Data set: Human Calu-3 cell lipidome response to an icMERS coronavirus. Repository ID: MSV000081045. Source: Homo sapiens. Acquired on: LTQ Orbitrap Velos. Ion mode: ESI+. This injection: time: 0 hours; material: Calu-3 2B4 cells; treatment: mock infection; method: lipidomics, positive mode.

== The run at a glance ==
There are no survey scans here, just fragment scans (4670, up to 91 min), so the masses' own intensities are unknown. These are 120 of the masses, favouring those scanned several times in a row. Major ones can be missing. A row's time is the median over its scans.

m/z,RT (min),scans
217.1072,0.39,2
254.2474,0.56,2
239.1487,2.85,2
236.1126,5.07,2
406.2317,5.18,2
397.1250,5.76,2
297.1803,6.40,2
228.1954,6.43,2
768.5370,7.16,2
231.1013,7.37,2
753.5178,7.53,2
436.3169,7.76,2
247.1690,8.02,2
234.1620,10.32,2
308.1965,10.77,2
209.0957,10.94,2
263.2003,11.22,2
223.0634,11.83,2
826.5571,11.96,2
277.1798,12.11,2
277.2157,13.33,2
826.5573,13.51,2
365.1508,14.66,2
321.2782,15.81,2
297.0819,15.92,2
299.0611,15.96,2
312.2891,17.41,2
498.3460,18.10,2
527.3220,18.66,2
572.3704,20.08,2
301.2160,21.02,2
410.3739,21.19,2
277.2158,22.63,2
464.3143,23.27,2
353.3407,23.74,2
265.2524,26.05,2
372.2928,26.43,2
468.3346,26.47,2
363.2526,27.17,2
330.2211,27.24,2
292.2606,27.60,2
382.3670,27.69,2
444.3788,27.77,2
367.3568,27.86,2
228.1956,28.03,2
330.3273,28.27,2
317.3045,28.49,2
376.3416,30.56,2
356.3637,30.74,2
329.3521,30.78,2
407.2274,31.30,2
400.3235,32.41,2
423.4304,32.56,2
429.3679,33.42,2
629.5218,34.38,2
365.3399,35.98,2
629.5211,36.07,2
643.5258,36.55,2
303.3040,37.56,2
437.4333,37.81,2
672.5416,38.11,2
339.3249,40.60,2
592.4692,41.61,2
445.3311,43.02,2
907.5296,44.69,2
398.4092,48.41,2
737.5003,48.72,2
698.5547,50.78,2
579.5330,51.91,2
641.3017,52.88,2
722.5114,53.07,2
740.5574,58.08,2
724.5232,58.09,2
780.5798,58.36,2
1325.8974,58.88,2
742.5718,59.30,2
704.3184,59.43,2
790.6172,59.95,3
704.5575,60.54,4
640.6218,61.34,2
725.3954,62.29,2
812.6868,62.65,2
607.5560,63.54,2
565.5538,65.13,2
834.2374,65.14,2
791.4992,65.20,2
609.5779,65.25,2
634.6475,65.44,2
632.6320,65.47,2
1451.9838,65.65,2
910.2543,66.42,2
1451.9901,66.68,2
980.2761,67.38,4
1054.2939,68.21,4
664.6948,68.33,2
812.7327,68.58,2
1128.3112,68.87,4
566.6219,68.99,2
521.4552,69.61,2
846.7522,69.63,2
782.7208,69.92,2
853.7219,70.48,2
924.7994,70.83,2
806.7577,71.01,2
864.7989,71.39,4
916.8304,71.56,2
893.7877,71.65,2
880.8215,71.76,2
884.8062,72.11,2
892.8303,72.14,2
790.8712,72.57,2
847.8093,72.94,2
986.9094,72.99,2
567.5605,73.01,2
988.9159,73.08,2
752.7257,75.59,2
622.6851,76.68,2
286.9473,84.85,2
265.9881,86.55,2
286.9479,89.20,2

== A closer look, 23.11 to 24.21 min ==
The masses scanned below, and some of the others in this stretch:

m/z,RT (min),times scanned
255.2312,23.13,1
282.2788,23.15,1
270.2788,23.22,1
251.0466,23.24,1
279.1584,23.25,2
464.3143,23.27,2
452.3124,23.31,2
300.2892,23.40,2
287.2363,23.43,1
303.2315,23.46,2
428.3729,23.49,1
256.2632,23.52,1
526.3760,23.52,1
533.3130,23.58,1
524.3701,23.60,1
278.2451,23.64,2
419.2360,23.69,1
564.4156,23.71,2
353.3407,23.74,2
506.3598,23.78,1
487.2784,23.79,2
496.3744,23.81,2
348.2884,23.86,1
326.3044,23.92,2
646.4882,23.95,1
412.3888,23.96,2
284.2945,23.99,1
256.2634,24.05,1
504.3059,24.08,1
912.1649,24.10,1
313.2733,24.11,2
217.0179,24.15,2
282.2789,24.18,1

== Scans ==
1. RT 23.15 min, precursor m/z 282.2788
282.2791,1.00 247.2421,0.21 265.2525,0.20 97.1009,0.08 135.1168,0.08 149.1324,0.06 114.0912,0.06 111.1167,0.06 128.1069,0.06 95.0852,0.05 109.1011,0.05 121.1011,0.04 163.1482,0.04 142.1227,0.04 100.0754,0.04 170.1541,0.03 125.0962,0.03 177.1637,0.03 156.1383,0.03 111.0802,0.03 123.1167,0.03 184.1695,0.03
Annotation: C18H35NO, seen as [M+H]+: FA 18:1 amide. Double-bond position and branching are not determined. (fatty acid amide).
Annotated peaks: m/z 95.0852 C7H11+; m/z 97.1009 C7H13+; m/z 100.0754 C5H10NO+; m/z 109.1011 C8H13+; m/z 111.0802 C7H11O+; m/z 111.1167 C8H15+; m/z 114.0912 C6H12NO+; m/z 121.1011 C9H13+; m/z 123.1167 C9H15+; m/z 125.0962 C8H13O+; m/z 128.1069 C7H14NO+; m/z 135.1168 C10H15+; m/z 142.1227 C8H16NO+; m/z 149.1324 C11H17+; m/z 156.1383 C9H18NO+; m/z 170.1541 C10H20NO+; m/z 184.1695 C11H22NO+ (C7H14 lost); m/z 247.2421 C18H31+ (H2O + NH3 lost); m/z 265.2525 C18H33O+ (NH3 lost); m/z 282.2791 C18H36NO+ precursor

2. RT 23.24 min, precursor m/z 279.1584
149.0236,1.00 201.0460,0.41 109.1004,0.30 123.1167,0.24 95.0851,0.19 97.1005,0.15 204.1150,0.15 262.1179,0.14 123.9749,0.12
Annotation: C16H23O4+; most likely C16H22O4 as [M+H]+. No structure assigned. Likely class: Benzene and substituted derivatives.
Annotated peaks: m/z 95.0851 C7H11+; m/z 97.1005 C7H13+; m/z 109.1004 C8H13+; m/z 123.1167 C9H15+; m/z 149.0236 C8H5O3+; m/z 204.1150 C13H16O2+•

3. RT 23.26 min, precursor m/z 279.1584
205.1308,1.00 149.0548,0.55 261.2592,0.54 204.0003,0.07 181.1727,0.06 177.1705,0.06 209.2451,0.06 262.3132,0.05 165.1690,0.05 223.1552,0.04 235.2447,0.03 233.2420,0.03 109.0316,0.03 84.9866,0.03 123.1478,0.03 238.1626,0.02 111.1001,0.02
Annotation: Ion formula C16H23O4+; adduct and structure open. This scan alone may not settle the call. Much of the strong signal is not assigned to this ion.

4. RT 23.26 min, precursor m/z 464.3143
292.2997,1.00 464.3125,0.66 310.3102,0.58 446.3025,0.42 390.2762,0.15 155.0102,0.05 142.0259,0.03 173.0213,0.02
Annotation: [M+H]+ of LPE O-18:2, C23H46NO6P.
Annotated peaks: m/z 155.0102 C3H8O5P+; m/z 292.2997 C20H38N+; m/z 310.3102 C20H40NO+; m/z 390.2762 C20H41NO4P+ (C3H6O2 lost); m/z 446.3025 C23H45NO5P+ (H2O lost); m/z 464.3125 C23H47NO6P+ precursor

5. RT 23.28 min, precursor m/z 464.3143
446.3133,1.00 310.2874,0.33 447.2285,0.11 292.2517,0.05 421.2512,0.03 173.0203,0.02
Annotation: Ion formula C23H47NO6P+; adduct and structure open. This scan alone may not settle the call. Much of the strong signal is not assigned to this ion.

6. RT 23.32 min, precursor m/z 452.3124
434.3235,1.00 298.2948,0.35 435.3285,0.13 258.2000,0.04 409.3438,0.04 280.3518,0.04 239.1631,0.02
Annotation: Ion formula C22H47NO6P+; adduct and structure open. This scan alone may not settle the call. Much of the strong signal is not assigned to this ion.

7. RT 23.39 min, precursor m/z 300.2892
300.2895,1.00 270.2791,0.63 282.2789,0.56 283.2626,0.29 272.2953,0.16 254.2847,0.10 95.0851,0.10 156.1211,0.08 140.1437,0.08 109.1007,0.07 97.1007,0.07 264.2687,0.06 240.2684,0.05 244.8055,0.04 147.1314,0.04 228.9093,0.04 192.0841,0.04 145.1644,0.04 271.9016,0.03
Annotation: C18H38NO2+; most likely C18H37NO2 as [M+H]+. No structure assigned.
Annotated peaks: m/z 95.0851 C7H11+; m/z 97.1007 C7H13+; m/z 109.1007 C8H13+; m/z 140.1437 C9H18N+; m/z 240.2684 C16H34N+ (C2H4O2 lost); m/z 254.2847 C17H36N+ (CH2O2 lost); m/z 264.2687 C18H34N+ (2 H2O lost); m/z 270.2791 C17H36NO+ (CH2O lost); m/z 272.2953 C17H38NO+ (CO lost); m/z 282.2789 C18H36NO+ (H2O lost); m/z 283.2626 C18H35O2+ (NH3 lost); m/z 300.2895 C18H38NO2+ precursor

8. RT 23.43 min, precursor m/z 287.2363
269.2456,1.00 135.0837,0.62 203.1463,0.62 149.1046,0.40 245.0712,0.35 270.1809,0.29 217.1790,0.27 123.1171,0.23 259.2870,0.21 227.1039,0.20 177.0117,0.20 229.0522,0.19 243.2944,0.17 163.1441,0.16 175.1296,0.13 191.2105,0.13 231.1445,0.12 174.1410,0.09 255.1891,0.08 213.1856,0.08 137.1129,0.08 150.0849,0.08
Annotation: Tentative composition C20H31O+. Much of the strong signal is not assigned to this ion.

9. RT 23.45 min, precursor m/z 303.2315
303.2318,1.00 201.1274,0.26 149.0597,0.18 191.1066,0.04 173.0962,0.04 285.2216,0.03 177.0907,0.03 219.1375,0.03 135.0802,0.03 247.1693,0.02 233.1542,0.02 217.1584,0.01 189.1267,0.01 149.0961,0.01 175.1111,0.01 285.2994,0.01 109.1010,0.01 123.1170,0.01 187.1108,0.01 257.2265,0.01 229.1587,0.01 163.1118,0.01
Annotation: Ion formula C20H31O2+; adduct and structure open.
Annotated peaks: m/z 135.0802 C9H11O+; m/z 149.0597 C9H9O2+; m/z 149.0961 C10H13O+; m/z 173.0962 C12H13O+; m/z 175.1111 C12H15O+; m/z 177.0907 C11H13O2+; m/z 189.1267 C13H17O+; m/z 191.1066 C12H15O2+; m/z 201.1274 C14H17O+; m/z 217.1584 C15H21O+ (C5H10O lost); m/z 219.1375 C14H19O2+ (C6H12 lost); m/z 233.1542 C15H21O2+ (C5H10 lost); m/z 247.1693 C16H23O2+ (C4H8 lost); m/z 285.2216 C20H29O+ (H2O lost); m/z 303.2318 C20H31O2+ precursor

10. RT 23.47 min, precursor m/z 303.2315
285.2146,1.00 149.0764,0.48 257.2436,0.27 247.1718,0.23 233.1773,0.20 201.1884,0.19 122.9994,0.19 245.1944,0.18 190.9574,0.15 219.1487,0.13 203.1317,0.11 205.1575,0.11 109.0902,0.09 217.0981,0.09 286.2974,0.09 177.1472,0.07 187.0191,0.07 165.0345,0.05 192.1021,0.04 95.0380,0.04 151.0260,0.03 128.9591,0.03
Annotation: Tentative composition C20H31O2+. Much of the strong signal is not assigned to this ion.

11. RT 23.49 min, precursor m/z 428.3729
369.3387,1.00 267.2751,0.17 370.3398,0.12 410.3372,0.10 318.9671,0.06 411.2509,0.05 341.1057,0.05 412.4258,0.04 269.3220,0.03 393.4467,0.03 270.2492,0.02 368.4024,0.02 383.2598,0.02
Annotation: Tentative composition C25H50NO4+. This scan alone may not settle the call.

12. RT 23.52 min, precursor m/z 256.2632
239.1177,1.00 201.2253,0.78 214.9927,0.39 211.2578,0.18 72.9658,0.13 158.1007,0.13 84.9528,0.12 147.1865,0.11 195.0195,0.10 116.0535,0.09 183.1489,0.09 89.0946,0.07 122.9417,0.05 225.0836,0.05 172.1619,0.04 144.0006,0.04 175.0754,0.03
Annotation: Tentative composition C16H34NO+. This scan alone may not settle the call. Much of the strong signal is not assigned to this ion.

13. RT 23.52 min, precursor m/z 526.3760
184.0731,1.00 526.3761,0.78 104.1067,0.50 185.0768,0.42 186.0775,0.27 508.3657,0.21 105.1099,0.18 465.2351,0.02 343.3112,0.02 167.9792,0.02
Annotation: Tentative composition C26H55NO7P+. What was isolated is the M+2 isotope of that ion.

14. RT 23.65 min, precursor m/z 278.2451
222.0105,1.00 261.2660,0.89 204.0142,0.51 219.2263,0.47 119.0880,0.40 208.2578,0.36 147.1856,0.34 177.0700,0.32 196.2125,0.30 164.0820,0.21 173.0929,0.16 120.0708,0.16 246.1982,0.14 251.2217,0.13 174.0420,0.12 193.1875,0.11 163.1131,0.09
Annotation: Tentative composition C16H33NNaO+. This ion alone may not settle the call. Much of the strong signal is not assigned to this ion.

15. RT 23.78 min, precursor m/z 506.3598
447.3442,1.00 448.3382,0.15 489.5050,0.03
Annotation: Ion formula C26H53NO6P+; adduct and structure open. This scan alone may not settle the call.

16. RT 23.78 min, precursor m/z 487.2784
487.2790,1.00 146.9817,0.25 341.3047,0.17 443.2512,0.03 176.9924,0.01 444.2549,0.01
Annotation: C23H45NaO7P+; most likely C23H45O7P as [M+Na]+. No structure assigned. Likely class: Glycerophospholipids.
Annotated peaks: m/z 146.9817 C2H5NaO4P+; m/z 341.3047 C21H41O3+; m/z 443.2512 C21H41NaO6P+ (C2H4O lost); m/z 487.2790 C23H45NaO7P+ precursor
Ranked candidates for C23H45O7P [M+Na]+: CCCCCCCCCCCCCCCCCC(=O)OCC(O)COP1(=O)OCCO1 (in silico), p=19%; something else, p=81%

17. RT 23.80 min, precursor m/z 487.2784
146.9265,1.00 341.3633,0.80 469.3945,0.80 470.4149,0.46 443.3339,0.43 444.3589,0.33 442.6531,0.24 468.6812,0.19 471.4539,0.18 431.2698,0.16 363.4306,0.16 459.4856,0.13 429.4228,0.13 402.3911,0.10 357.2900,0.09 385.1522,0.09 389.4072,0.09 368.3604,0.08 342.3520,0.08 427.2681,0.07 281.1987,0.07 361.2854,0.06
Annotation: Tentative composition C23H45NaO7P+. This scan alone may not settle the call. Much of the strong signal is not assigned to this ion.

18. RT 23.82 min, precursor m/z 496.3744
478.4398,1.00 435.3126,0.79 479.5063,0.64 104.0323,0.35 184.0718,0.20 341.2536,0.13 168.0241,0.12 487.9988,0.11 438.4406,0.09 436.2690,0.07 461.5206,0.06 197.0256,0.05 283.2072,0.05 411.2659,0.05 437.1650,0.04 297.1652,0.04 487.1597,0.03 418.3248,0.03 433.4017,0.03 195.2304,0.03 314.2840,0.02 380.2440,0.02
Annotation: Tentative composition C25H55NO6P+. Much of the strong signal is not assigned to this ion.

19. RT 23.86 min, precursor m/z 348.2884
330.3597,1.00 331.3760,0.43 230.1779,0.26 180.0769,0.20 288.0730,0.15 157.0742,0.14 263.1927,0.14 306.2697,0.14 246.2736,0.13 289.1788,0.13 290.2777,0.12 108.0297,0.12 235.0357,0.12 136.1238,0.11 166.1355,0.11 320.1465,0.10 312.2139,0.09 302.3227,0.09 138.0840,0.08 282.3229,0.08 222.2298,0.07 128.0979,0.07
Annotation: Tentative composition C22H38NO2+. Much of the strong signal is not assigned to this ion.

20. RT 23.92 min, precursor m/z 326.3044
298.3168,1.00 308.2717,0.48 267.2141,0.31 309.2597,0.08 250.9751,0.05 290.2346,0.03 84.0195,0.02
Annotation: Tentative composition C20H40NO2+. This scan alone may not settle the call. Much of the strong signal is not assigned to this ion.

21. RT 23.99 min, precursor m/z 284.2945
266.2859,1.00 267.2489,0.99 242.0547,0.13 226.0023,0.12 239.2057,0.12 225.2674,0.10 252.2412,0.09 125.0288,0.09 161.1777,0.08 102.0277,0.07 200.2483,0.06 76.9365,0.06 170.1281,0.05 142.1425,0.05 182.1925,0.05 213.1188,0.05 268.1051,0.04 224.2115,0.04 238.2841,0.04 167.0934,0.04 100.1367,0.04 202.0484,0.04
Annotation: Tentative composition C18H38NO+. Much of the strong signal is not assigned to this ion.

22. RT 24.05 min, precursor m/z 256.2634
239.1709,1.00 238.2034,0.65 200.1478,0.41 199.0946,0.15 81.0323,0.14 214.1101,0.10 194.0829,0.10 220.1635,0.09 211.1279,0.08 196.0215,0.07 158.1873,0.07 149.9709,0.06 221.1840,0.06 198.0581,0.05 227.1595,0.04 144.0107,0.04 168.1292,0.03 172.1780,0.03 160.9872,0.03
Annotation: Tentative composition C16H34NO+. This scan alone may not settle the call. Much of the strong signal is not assigned to this ion.

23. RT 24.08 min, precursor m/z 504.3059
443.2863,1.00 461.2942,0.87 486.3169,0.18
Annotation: Ion formula C23H48NNaO7P+; adduct and structure open. This scan alone may not settle the call.

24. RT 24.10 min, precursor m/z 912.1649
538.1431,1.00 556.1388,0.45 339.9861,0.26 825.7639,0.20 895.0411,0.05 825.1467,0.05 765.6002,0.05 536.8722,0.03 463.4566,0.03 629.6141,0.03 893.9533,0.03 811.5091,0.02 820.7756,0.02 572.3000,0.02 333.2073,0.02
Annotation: [M+H]+ of C27H44N7O20P3S; best candidate, uncertain: 3-Hydroxy-3-methylglutaryl-CoA, CC(O)(CC(=O)O)CC(=O)SCCNC(=O)CCNC(=O)C(O)C(C)(C)COP(=O)(O)OP(=O)(O)OCC1OC(n2cnc3c(N)ncnc32)C(O)C1OP(=O)(O)O. Likely class: Fatty Acyls.
Annotated peaks: m/z 825.1467 C24H40N6O20P3+ (C3H5NS lost)
Ranked candidates for C27H44N7O20P3S [M+H]+: 3-Hydroxy-3-methylglutaryl-CoA, CC(O)(CC(=O)O)CC(=O)SCCNC(=O)CCNC(=O)C(O)C(C)(C)COP(=O)(O)OP(=O)(O)OCC1OC(n2cnc3c(N)ncnc32)C(O)C1OP(=O)(O)O, p=56%; 3-Hydroxyadipyl-CoA, CC(C)(COP(=O)(O)OP(=O)(O)OCC1OC(n2cnc3c(N)ncnc32)C(O)C1OP(=O)(O)O)C(O)C(=O)NCCC(=O)NCCSC(=O)CC(O)CCC(=O)O, p=5%; something else, p=39%

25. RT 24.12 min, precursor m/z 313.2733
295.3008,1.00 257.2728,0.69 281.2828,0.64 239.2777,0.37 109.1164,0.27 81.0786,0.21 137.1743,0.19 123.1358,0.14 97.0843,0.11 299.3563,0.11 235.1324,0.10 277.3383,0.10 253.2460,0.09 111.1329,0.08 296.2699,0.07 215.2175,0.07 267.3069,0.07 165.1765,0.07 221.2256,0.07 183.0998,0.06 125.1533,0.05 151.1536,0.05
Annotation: Ion formula C19H37O3+; adduct and structure open. This scan alone may not settle the call. Much of the strong signal is not assigned to this ion.

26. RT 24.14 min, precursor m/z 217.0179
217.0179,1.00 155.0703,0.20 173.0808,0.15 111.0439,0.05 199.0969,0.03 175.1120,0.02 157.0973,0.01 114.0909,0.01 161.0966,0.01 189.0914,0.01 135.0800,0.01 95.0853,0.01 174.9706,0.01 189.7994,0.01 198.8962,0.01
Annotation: Fragments with one fitting formula: 111.0439 C6H7O2+.

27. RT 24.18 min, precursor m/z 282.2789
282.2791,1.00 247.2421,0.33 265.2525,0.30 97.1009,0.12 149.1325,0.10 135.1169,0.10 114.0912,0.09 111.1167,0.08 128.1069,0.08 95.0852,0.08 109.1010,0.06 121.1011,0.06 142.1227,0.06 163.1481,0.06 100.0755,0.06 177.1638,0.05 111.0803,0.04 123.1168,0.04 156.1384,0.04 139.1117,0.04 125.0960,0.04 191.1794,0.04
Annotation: Tentatively the lipid FA 18:1 amide (C18H35NO, [M+H]+).
Annotated peaks: m/z 95.0852 C7H11+; m/z 97.1009 C7H13+; m/z 100.0755 C5H10NO+; m/z 109.1010 C8H13+; m/z 111.0803 C7H11O+; m/z 111.1167 C8H15+; m/z 114.0912 C6H12NO+; m/z 121.1011 C9H13+; m/z 123.1168 C9H15+; m/z 125.0960 C8H13O+; m/z 128.1069 C7H14NO+; m/z 135.1169 C10H15+; m/z 139.1117 C9H15O+; m/z 142.1227 C8H16NO+; m/z 149.1325 C11H17+; m/z 156.1384 C9H18NO+; m/z 247.2421 C18H31+ (H2O + NH3 lost); m/z 265.2525 C18H33O+ (NH3 lost); m/z 282.2791 C18H36NO+ precursor

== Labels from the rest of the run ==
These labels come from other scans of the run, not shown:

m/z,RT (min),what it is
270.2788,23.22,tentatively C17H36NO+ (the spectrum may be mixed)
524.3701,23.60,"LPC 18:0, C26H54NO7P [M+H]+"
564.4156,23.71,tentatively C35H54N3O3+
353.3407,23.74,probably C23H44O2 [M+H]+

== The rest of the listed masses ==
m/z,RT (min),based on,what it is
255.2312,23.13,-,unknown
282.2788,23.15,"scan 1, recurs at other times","putatively FA 18:1 amide, C18H35NO [M+H]+, usually a lab contaminant (perhaps background, or a peak's tail)"
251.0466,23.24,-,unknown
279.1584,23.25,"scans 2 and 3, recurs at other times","probably C16H22O4 [M+H]+ (perhaps background, or a peak's tail)"
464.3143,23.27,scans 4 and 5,"LPE O-18:2, C23H46NO6P [M+H]+"
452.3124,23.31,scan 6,probably C22H47NO6P+ (the spectrum may be mixed)
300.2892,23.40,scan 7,probably C18H37NO2 [M+H]+
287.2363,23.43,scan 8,tentatively C20H31O+ (the spectrum may be mixed)
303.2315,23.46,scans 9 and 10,C20H31O2+
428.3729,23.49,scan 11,tentatively C25H50NO4+
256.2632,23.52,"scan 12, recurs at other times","tentatively C16H34NO+ (the spectrum may be mixed) (perhaps background, or a peak's tail)"
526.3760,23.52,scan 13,perhaps an isotope peak of C26H55NO7P+
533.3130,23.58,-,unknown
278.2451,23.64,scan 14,tentatively C16H33NNaO+ (the spectrum may be mixed)
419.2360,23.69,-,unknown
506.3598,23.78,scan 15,probably C26H53NO6P+
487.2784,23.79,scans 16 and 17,probably C23H45O7P [M+Na]+
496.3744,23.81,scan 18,tentatively C25H55NO6P+ (the spectrum may be mixed)
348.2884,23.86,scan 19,tentatively C22H38NO2+ (the spectrum may be mixed)
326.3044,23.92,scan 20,tentatively C20H40NO2+ (the spectrum may be mixed)
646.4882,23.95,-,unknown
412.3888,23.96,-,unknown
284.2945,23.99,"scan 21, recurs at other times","tentatively C18H38NO+ (the spectrum may be mixed) (perhaps background, or a peak's tail)"
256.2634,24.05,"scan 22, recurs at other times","tentatively C16H34NO+ (the spectrum may be mixed) (perhaps background, or a peak's tail)"
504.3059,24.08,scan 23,probably C23H48NNaO7P+
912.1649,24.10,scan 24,"tentatively 3-Hydroxy-3-methylglutaryl-CoA, C27H44N7O20P3S [M+H]+"
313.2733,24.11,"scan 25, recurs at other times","probably C19H37O3+ (the spectrum may be mixed) (perhaps background, or a peak's tail)"
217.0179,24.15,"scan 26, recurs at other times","unknown (perhaps background, or a peak's tail)"
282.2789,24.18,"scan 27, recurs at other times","tentatively FA 18:1 amide, C18H35NO [M+H]+, usually a lab contaminant (perhaps background, or a peak's tail)"